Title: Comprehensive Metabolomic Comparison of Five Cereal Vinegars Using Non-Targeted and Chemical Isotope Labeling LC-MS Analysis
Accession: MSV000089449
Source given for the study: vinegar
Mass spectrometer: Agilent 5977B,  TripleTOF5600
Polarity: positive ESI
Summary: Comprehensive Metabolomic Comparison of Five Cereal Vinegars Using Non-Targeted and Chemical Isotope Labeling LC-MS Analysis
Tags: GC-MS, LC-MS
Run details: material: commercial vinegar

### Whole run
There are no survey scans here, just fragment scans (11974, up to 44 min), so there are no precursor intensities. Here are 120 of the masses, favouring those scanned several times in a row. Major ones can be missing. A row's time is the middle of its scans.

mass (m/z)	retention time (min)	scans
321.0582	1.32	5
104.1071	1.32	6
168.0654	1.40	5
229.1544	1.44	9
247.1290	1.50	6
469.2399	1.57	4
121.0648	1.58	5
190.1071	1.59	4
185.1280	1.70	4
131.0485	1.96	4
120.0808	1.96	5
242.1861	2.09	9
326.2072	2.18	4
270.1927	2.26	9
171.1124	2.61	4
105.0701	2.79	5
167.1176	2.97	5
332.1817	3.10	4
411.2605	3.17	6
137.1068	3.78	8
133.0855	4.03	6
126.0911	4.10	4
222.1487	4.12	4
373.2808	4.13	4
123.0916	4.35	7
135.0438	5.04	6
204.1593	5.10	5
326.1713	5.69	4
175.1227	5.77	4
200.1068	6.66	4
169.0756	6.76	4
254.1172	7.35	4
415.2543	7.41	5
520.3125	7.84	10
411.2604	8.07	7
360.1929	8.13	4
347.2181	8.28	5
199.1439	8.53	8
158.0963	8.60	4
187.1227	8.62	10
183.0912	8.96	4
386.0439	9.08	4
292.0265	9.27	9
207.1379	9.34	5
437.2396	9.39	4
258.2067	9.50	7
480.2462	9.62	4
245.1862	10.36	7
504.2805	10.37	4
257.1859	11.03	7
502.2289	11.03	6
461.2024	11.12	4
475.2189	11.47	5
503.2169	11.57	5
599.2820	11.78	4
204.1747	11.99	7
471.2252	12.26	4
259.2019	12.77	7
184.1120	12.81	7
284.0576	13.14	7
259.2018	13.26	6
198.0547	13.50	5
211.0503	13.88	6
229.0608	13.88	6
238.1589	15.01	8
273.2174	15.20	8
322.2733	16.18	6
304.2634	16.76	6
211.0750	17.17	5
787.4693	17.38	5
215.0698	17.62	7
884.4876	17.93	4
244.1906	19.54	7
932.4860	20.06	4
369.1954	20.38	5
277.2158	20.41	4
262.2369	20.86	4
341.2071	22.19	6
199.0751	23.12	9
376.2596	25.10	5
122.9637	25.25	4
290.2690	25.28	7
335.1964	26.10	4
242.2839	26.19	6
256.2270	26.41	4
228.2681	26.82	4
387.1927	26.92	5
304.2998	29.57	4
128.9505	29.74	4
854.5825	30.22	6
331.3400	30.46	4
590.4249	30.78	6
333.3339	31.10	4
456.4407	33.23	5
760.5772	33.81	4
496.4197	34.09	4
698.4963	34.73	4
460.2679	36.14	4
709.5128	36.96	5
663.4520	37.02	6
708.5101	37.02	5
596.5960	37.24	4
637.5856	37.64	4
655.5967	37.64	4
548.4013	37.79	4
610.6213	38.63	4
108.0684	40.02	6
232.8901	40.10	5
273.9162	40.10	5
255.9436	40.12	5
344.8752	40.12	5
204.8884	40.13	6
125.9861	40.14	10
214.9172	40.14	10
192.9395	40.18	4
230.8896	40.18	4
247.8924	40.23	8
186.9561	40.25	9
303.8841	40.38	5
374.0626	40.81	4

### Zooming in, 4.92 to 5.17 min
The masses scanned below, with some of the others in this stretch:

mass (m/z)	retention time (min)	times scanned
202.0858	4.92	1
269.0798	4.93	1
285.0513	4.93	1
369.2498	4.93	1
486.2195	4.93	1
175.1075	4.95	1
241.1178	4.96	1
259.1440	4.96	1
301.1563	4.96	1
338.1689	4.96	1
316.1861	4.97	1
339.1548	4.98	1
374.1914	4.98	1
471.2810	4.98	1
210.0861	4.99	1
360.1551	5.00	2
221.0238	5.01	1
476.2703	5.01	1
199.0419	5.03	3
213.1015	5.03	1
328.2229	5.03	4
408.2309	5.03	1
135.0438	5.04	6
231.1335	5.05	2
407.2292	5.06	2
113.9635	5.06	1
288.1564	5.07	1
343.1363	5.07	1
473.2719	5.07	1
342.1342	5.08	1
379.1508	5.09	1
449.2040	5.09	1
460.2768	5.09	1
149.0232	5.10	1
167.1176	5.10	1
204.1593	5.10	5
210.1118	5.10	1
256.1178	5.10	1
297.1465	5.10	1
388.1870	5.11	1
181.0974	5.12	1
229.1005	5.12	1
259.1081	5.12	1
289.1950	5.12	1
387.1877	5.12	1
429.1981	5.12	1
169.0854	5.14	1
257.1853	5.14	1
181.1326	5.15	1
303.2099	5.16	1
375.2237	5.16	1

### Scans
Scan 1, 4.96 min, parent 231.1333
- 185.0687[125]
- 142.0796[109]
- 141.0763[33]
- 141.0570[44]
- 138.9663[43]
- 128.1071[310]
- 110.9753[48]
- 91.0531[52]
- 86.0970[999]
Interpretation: Likely formula C10H18N2O4 ([M+H]+, ion C10H19N2O4+). Estimated probability 0.96. Class: Carboxylic acids and derivatives.
Peak formulas, by exact mass: 86.0970 C5H12N+; 128.1071 C7H14NO+; 185.0687 C8H11NO4+•

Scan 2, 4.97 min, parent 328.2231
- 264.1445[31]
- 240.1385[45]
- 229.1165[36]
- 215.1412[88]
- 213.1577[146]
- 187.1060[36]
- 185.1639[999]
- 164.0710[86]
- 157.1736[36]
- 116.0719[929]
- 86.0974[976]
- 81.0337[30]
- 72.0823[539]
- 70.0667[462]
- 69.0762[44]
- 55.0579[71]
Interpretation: Likely formula C16H29N3O4 ([M+H]+, ion C16H30N3O4+). Estimated probability 0.98. Class: Carboxylic acids and derivatives.
Ranked candidates for C16H29N3O4 [M+H]+: Ile-Val-Pro, CCC(C)C(N)C(=O)NC(C(=O)N1CCCC1C(=O)O)C(C)C 0.10; Val-Ile-Pro, CCC(C)C(NC(=O)C(N)C(C)C)C(=O)N1CCCC1C(=O)O 0.08; Leu-Val-Pro, CC(C)CC(N)C(=O)NC(C(=O)N1CCCC1C(=O)O)C(C)C 0.06; Val-Leu-Pro, CC(C)CC(NC(=O)C(N)C(C)C)C(=O)N1CCCC1C(=O)O 0.04; something else 0.72
Peak formulas, by exact mass: 86.0974 C5H12N+; 116.0719 C5H10NO2+; 164.0710 C9H10NO2+; 185.1639 C10H21N2O+

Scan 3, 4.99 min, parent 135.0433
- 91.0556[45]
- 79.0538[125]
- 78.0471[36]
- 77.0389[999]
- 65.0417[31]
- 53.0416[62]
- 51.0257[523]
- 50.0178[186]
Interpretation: Composition C8H7O2+; not identified further. Estimated probability 0.98.
Peak formulas, by exact mass: 77.0389 C6H5+ loss of C2H2O2; 79.0538 C6H7+ loss of C2O2

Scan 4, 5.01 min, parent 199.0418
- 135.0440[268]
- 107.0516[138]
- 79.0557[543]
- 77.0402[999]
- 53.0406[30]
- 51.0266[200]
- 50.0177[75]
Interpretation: Best ion formula, uncertain: C9H11O3S+. The call may need more than this one scan. Much of the strong signal is not assigned to this ion.

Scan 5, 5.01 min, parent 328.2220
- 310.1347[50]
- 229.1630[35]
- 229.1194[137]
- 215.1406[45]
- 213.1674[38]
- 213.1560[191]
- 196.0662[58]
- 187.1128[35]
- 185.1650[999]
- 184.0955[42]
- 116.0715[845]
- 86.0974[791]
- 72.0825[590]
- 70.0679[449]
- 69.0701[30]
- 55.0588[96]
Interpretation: Likely formula C16H29N3O4 ([M+H]+, ion C16H30N3O4+). Estimated probability 0.97. Class: Carboxylic acids and derivatives.
Ranked candidates for C16H29N3O4 [M+H]+: Ile-Val-Pro, CCC(C)C(N)C(=O)NC(C(=O)N1CCCC1C(=O)O)C(C)C 0.10; Val-Ile-Pro, CCC(C)C(NC(=O)C(N)C(C)C)C(=O)N1CCCC1C(=O)O 0.08; Leu-Val-Pro, CC(C)CC(N)C(=O)NC(C(=O)N1CCCC1C(=O)O)C(C)C 0.06; Val-Leu-Pro, CC(C)CC(NC(=O)C(N)C(C)C)C(=O)N1CCCC1C(=O)O 0.04; something else 0.72
Peak formulas, by exact mass: 86.0974 C5H12N+; 116.0715 C5H10NO2+; 185.1650 C10H21N2O+; 215.1406 C10H19N2O3+; 229.1194 C10H17N2O4+ loss of C6H13N

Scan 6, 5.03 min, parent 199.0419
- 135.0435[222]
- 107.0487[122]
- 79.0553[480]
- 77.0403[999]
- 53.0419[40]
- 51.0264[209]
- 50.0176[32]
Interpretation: Best ion formula, uncertain: C9H11O3S+. The call may need more than this one scan. Much of the strong signal is not assigned to this ion.

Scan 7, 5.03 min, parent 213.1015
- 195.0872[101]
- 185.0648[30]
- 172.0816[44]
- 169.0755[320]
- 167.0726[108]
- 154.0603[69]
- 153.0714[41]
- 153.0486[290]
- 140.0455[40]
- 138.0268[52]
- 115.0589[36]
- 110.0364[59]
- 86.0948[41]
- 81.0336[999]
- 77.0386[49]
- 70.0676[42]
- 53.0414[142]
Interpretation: Best ion formula, uncertain: C13H13N2O+. The call may need more than this one scan. Estimated probability 0.70.
Ranked candidates for C13H12N2O [M+H]+: Cordysinin C, CC(O)c1nccc2c1[nH]c1ccccc12 0.09; 2-(1H-perimidin-2-yl)ethanol, OCCC1=Nc2cccc3cccc(c23)N1 0.03; 2-(9H-beta-Carbolin-1-yl)ethanol, OCCc1nccc2c1[nH]c1ccccc12 0.03; something else 0.85
Peak formulas, by exact mass: 77.0386 C6H5+; 81.0336 C5H5O+; 167.0726 C12H9N+•; 169.0755 C11H9N2+ loss of C2H4O

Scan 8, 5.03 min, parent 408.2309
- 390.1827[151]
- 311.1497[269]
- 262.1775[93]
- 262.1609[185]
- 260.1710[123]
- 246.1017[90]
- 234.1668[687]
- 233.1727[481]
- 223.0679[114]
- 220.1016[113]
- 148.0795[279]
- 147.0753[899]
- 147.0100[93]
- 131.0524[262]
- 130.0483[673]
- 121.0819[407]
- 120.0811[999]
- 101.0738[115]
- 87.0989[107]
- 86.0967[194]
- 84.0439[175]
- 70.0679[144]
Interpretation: Composition C20H31N4O5+; not identified further. The selected precursor is its M+1 isotope peak.

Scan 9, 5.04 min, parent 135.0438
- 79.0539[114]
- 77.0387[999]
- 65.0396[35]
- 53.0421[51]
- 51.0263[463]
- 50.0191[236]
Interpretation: Likely formula C8H6O2 ([M+H]+, ion C8H7O2+). Estimated probability 0.80.
Peak formulas, by exact mass: 77.0387 C6H5+ loss of C2H2O2; 79.0539 C6H7+ loss of C2O2

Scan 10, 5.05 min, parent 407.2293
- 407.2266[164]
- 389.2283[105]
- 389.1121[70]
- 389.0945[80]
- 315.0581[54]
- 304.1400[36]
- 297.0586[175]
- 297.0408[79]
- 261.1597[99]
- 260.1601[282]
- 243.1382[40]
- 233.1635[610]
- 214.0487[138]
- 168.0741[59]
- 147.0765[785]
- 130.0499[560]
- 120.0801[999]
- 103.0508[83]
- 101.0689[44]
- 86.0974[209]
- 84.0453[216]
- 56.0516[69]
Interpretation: [M+H]+ of C20H30N4O5; a weak lead is Phe-Leu-Gln, CC(C)CC(NC(=O)C(N)Cc1ccccc1)C(=O)NC(CCC(N)=O)C(=O)O or something close to it. Estimated probability 0.52. Class: Polypeptides.
Ranked candidates for C20H30N4O5 [M+H]+: Phe-Leu-Gln, CC(C)CC(NC(=O)C(N)Cc1ccccc1)C(=O)NC(CCC(N)=O)C(=O)O 0.41; Phe-Ile-Gln, CCC(C)C(NC(=O)C(N)Cc1ccccc1)C(=O)NC(CCC(N)=O)C(=O)O 0.08; something else 0.51
Peak formulas, by exact mass: 84.0453 C4H6NO+; 86.0974 C5H12N+; 103.0508 C3H7N2O2+; 120.0801 C8H10N+; 130.0499 C5H8NO3+; 147.0765 C5H11N2O3+; 233.1635 C14H21N2O+; 260.1601 C11H22N3O4+; 261.1597 C15H21N2O2+; 407.2266 C20H31N4O5+ (precursor)

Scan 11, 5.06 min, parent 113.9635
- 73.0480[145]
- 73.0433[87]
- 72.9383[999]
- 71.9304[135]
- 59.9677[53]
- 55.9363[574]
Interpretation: Reads as inorganic or metal-containing ion. Estimated probability 0.80.

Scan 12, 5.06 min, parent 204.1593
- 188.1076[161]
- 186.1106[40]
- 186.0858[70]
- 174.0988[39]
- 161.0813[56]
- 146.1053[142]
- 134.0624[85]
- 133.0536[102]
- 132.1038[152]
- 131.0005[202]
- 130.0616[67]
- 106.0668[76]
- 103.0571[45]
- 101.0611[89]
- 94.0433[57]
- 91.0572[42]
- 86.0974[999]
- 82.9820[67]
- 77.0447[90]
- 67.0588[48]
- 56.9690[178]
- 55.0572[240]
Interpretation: Best ion formula, uncertain: C10H22NO3+. The call may need more than this one scan.

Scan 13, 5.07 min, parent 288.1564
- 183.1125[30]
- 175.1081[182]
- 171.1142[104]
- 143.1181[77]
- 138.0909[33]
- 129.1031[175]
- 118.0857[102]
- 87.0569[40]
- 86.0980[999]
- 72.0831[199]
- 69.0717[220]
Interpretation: Low-mass fragments fit 129.1031 C6H13N2O+, 118.0857 C5H12NO2+. No formula scored well. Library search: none.

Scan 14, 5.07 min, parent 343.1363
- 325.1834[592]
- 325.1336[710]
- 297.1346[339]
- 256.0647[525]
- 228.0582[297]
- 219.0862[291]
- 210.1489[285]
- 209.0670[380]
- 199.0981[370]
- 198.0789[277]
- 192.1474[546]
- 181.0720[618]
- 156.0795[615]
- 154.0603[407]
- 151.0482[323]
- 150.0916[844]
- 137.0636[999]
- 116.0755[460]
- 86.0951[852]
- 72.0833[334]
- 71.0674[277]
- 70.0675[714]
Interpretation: No formula scored well. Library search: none.

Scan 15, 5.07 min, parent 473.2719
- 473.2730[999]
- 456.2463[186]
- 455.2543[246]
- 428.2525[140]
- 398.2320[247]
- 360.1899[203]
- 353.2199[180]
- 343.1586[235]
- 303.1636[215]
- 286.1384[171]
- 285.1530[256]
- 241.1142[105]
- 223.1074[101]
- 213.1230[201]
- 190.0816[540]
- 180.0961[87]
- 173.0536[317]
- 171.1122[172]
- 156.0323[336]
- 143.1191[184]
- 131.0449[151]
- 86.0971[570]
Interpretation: Neutral losses: NH3 to 456.2463, CH3NO to 428.2525. Low-mass fragments fit 143.1191 C7H15N2O+, 86.0971 C5H12N+. Commonly read as 86.0971 (leucine or isoleucine immonium), though other structures fit. No formula scored well. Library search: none.

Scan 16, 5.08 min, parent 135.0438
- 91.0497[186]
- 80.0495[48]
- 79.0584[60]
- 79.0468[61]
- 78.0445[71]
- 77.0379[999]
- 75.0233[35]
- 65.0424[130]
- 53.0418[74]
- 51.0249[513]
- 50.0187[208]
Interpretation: Best ion formula, uncertain: C8H7O2+. The call may need more than this one scan.

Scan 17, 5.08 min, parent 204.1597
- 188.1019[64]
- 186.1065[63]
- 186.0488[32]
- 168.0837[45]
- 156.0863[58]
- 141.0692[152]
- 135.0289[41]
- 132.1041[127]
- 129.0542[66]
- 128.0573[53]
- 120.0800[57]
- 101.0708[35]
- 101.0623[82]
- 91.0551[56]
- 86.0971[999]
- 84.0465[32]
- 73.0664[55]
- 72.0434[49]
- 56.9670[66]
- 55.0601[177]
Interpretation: Likely formula C10H21NO3 ([M+H]+, ion C10H22NO3+). Estimated probability 0.92. Class: Carboxylic acids and derivatives. This scan alone may not settle the call.
Peak formulas, by exact mass: 72.0434 C3H6NO+; 86.0971 C5H12N+; 91.0551 C7H7+; 120.0800 C8H10N+

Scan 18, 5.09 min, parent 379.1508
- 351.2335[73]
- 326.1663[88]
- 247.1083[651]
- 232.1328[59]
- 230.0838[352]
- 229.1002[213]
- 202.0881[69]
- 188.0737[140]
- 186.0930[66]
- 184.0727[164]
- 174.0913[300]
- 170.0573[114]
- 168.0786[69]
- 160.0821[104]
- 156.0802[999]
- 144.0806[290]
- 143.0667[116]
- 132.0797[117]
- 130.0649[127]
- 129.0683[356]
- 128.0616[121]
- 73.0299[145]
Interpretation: Likely formula C18H22N2O7 ([M+H]+, ion C18H23N2O7+). Estimated probability 0.94.
Peak formulas, by exact mass: 128.0616 C10H8+•; 130.0649 C9H8N+; 144.0806 C10H10N+; 156.0802 C11H10N+; 170.0573 C8H10O4+•; 174.0913 C11H12NO+; 230.0838 C16H10N2+•; 232.1328 C14H18NO2+; 247.1083 C13H15N2O3+

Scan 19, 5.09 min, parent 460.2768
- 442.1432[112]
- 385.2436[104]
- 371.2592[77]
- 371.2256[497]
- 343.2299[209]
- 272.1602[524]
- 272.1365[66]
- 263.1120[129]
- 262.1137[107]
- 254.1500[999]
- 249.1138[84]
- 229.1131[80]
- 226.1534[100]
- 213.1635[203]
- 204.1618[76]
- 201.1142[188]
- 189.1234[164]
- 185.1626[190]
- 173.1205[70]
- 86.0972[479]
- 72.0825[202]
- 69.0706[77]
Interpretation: Best ion formula, uncertain: C20H38N5O7+. Estimated probability 0.57.
Peak formulas, by exact mass: 69.0706 C5H9+; 86.0972 C5H12N+; 189.1234 C8H17N2O3+; 201.1142 C11H13N4+; 213.1635 C16H21+; 229.1131 C5H17N4O6+; 254.1500 C12H20N3O3+; 262.1137 C8H16N5O5+; 263.1120 C11H19O7+; 272.1365 C10H18N5O4+; 272.1602 C12H22N3O4+; 385.2436 C18H33N4O5+ loss of C2H5NO2

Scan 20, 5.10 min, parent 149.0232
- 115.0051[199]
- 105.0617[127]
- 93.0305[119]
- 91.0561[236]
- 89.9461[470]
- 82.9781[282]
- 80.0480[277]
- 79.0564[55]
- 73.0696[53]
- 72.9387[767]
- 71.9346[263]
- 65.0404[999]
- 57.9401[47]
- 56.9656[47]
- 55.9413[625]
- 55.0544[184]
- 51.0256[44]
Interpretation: Best ion formula, uncertain: C8H5O3+. Much of the strong signal is not assigned to this ion.

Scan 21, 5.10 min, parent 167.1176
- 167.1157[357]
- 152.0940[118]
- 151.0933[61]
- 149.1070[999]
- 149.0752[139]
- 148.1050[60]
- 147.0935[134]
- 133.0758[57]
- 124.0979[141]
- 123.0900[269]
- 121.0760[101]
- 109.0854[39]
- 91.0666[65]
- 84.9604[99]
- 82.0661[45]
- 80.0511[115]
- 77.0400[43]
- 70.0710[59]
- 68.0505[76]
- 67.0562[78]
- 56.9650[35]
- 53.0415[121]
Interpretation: Likely formula C9H14N2O ([M+H]+, ion C9H15N2O+). Estimated probability 0.94.
Peak formulas, by exact mass: 68.0505 C4H6N+ loss of C5H9NO; 82.0661 C5H8N+ loss of C4H7NO; 121.0760 C7H9N2+ loss of C2H6O; 133.0758 C8H9N2+; 149.1070 C9H13N2+ loss of H2O; 152.0940 C8H12N2O+•

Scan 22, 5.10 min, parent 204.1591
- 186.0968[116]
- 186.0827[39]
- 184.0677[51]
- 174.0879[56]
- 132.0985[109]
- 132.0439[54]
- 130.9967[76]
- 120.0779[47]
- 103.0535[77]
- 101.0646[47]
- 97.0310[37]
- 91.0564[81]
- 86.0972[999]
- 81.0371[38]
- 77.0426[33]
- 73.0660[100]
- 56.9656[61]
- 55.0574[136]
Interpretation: Likely formula C10H21NO3 ([M+H]+, ion C10H22NO3+). Estimated probability 0.92. Class: Carboxylic acids and derivatives. This scan alone may not settle the call.
Peak formulas, by exact mass: 73.0660 C4H9O+; 86.0972 C5H12N+; 103.0535 C8H7+

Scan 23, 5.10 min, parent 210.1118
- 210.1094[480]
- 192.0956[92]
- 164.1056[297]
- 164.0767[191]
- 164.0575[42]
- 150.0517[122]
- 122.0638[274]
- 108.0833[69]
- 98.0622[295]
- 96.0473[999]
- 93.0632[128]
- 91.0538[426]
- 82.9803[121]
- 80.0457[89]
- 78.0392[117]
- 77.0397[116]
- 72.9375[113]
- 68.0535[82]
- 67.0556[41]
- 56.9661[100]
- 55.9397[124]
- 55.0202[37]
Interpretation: Best ion formula, uncertain: C11H16NO3+. Much of the strong signal is not assigned to this ion.

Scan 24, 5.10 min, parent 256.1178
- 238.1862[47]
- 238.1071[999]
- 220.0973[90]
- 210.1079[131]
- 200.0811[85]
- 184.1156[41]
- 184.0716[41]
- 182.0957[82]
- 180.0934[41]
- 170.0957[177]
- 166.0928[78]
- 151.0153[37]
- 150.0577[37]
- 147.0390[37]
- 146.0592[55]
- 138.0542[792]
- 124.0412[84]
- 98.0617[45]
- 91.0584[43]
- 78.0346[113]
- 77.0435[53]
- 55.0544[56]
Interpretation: Likely formula C12H17NO5 ([M+H]+, ion C12H18NO5+). Estimated probability 0.78.
Peak formulas, by exact mass: 55.0544 C4H7+; 78.0346 C5H4N+; 138.0542 C7H8NO2+; 146.0592 C9H8NO+; 220.0973 C12H14NO3+ loss of 2 H2O; 238.1071 C12H16NO4+ loss of H2O

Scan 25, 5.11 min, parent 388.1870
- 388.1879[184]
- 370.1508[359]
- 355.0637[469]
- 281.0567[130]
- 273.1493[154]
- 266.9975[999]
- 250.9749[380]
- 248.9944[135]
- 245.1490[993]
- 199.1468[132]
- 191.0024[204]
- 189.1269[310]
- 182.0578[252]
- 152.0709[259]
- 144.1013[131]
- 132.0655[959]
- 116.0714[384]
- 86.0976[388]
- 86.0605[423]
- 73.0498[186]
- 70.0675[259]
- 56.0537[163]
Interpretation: Low-mass fragments fit 132.0655 C5H10NO3+, 116.0714 C5H10NO2+, 86.0976 C5H12N+, 86.0605 C4H8NO+. Commonly read as 86.0976 (leucine or isoleucine immonium), though other structures fit. No formula scored well. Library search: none.

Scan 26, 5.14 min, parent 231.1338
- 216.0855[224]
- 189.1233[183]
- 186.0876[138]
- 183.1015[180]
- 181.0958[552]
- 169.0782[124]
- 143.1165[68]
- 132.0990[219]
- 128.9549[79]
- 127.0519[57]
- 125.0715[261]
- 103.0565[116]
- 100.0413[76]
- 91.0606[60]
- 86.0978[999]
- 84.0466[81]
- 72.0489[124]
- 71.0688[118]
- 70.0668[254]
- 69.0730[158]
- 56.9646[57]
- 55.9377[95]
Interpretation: Composition C10H19N2O4+; not identified further. This scan alone may not settle the call.

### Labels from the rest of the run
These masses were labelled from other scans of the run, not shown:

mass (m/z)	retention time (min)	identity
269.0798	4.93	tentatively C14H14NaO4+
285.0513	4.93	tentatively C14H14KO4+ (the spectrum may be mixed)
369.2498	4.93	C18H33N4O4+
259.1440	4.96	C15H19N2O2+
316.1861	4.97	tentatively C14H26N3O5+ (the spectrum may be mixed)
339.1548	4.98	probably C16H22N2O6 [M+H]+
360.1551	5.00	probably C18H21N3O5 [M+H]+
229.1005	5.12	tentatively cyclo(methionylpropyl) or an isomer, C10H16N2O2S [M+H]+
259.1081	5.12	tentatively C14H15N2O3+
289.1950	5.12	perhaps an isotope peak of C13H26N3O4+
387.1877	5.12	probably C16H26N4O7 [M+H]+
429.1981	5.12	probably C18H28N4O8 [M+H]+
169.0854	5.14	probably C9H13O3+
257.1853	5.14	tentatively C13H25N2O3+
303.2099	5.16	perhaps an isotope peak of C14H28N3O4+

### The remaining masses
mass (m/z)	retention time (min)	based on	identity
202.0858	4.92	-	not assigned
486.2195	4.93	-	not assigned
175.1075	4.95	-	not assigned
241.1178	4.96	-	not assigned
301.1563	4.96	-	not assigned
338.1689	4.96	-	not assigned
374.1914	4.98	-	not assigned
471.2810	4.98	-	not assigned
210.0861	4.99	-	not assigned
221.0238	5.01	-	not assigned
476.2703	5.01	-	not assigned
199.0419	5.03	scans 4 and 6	tentatively C9H11O3S+ (the spectrum may be mixed)
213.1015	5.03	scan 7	tentatively C13H13N2O+
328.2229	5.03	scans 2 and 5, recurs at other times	probably C16H29N3O4 [M+H]+ (perhaps background, or a peak's tail)
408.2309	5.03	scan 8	perhaps an isotope peak of C20H31N4O5+
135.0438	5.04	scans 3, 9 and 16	probably C8H6O2 [M+H]+
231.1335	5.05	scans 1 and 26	probably C10H18N2O4 [M+H]+
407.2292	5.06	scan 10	tentatively Phe-Leu-Gln or an isomer, C20H30N4O5 [M+H]+
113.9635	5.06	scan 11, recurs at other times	probably an inorganic or metal-containing ion (perhaps background, or a peak's tail)
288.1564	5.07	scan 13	not assigned
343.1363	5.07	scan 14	not assigned
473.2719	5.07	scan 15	not assigned
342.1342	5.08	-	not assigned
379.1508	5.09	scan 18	probably C18H22N2O7 [M+H]+
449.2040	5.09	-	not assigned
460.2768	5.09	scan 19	tentatively C20H38N5O7+
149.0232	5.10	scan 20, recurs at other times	tentatively C8H5O3+ (the spectrum may be mixed) (perhaps background, or a peak's tail)
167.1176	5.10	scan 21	probably C9H14N2O [M+H]+
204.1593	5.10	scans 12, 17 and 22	probably C10H21NO3 [M+H]+
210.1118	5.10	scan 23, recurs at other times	tentatively C11H16NO3+ (the spectrum may be mixed) (perhaps background, or a peak's tail)
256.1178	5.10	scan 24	probably C12H17NO5 [M+H]+
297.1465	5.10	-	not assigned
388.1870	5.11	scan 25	not assigned
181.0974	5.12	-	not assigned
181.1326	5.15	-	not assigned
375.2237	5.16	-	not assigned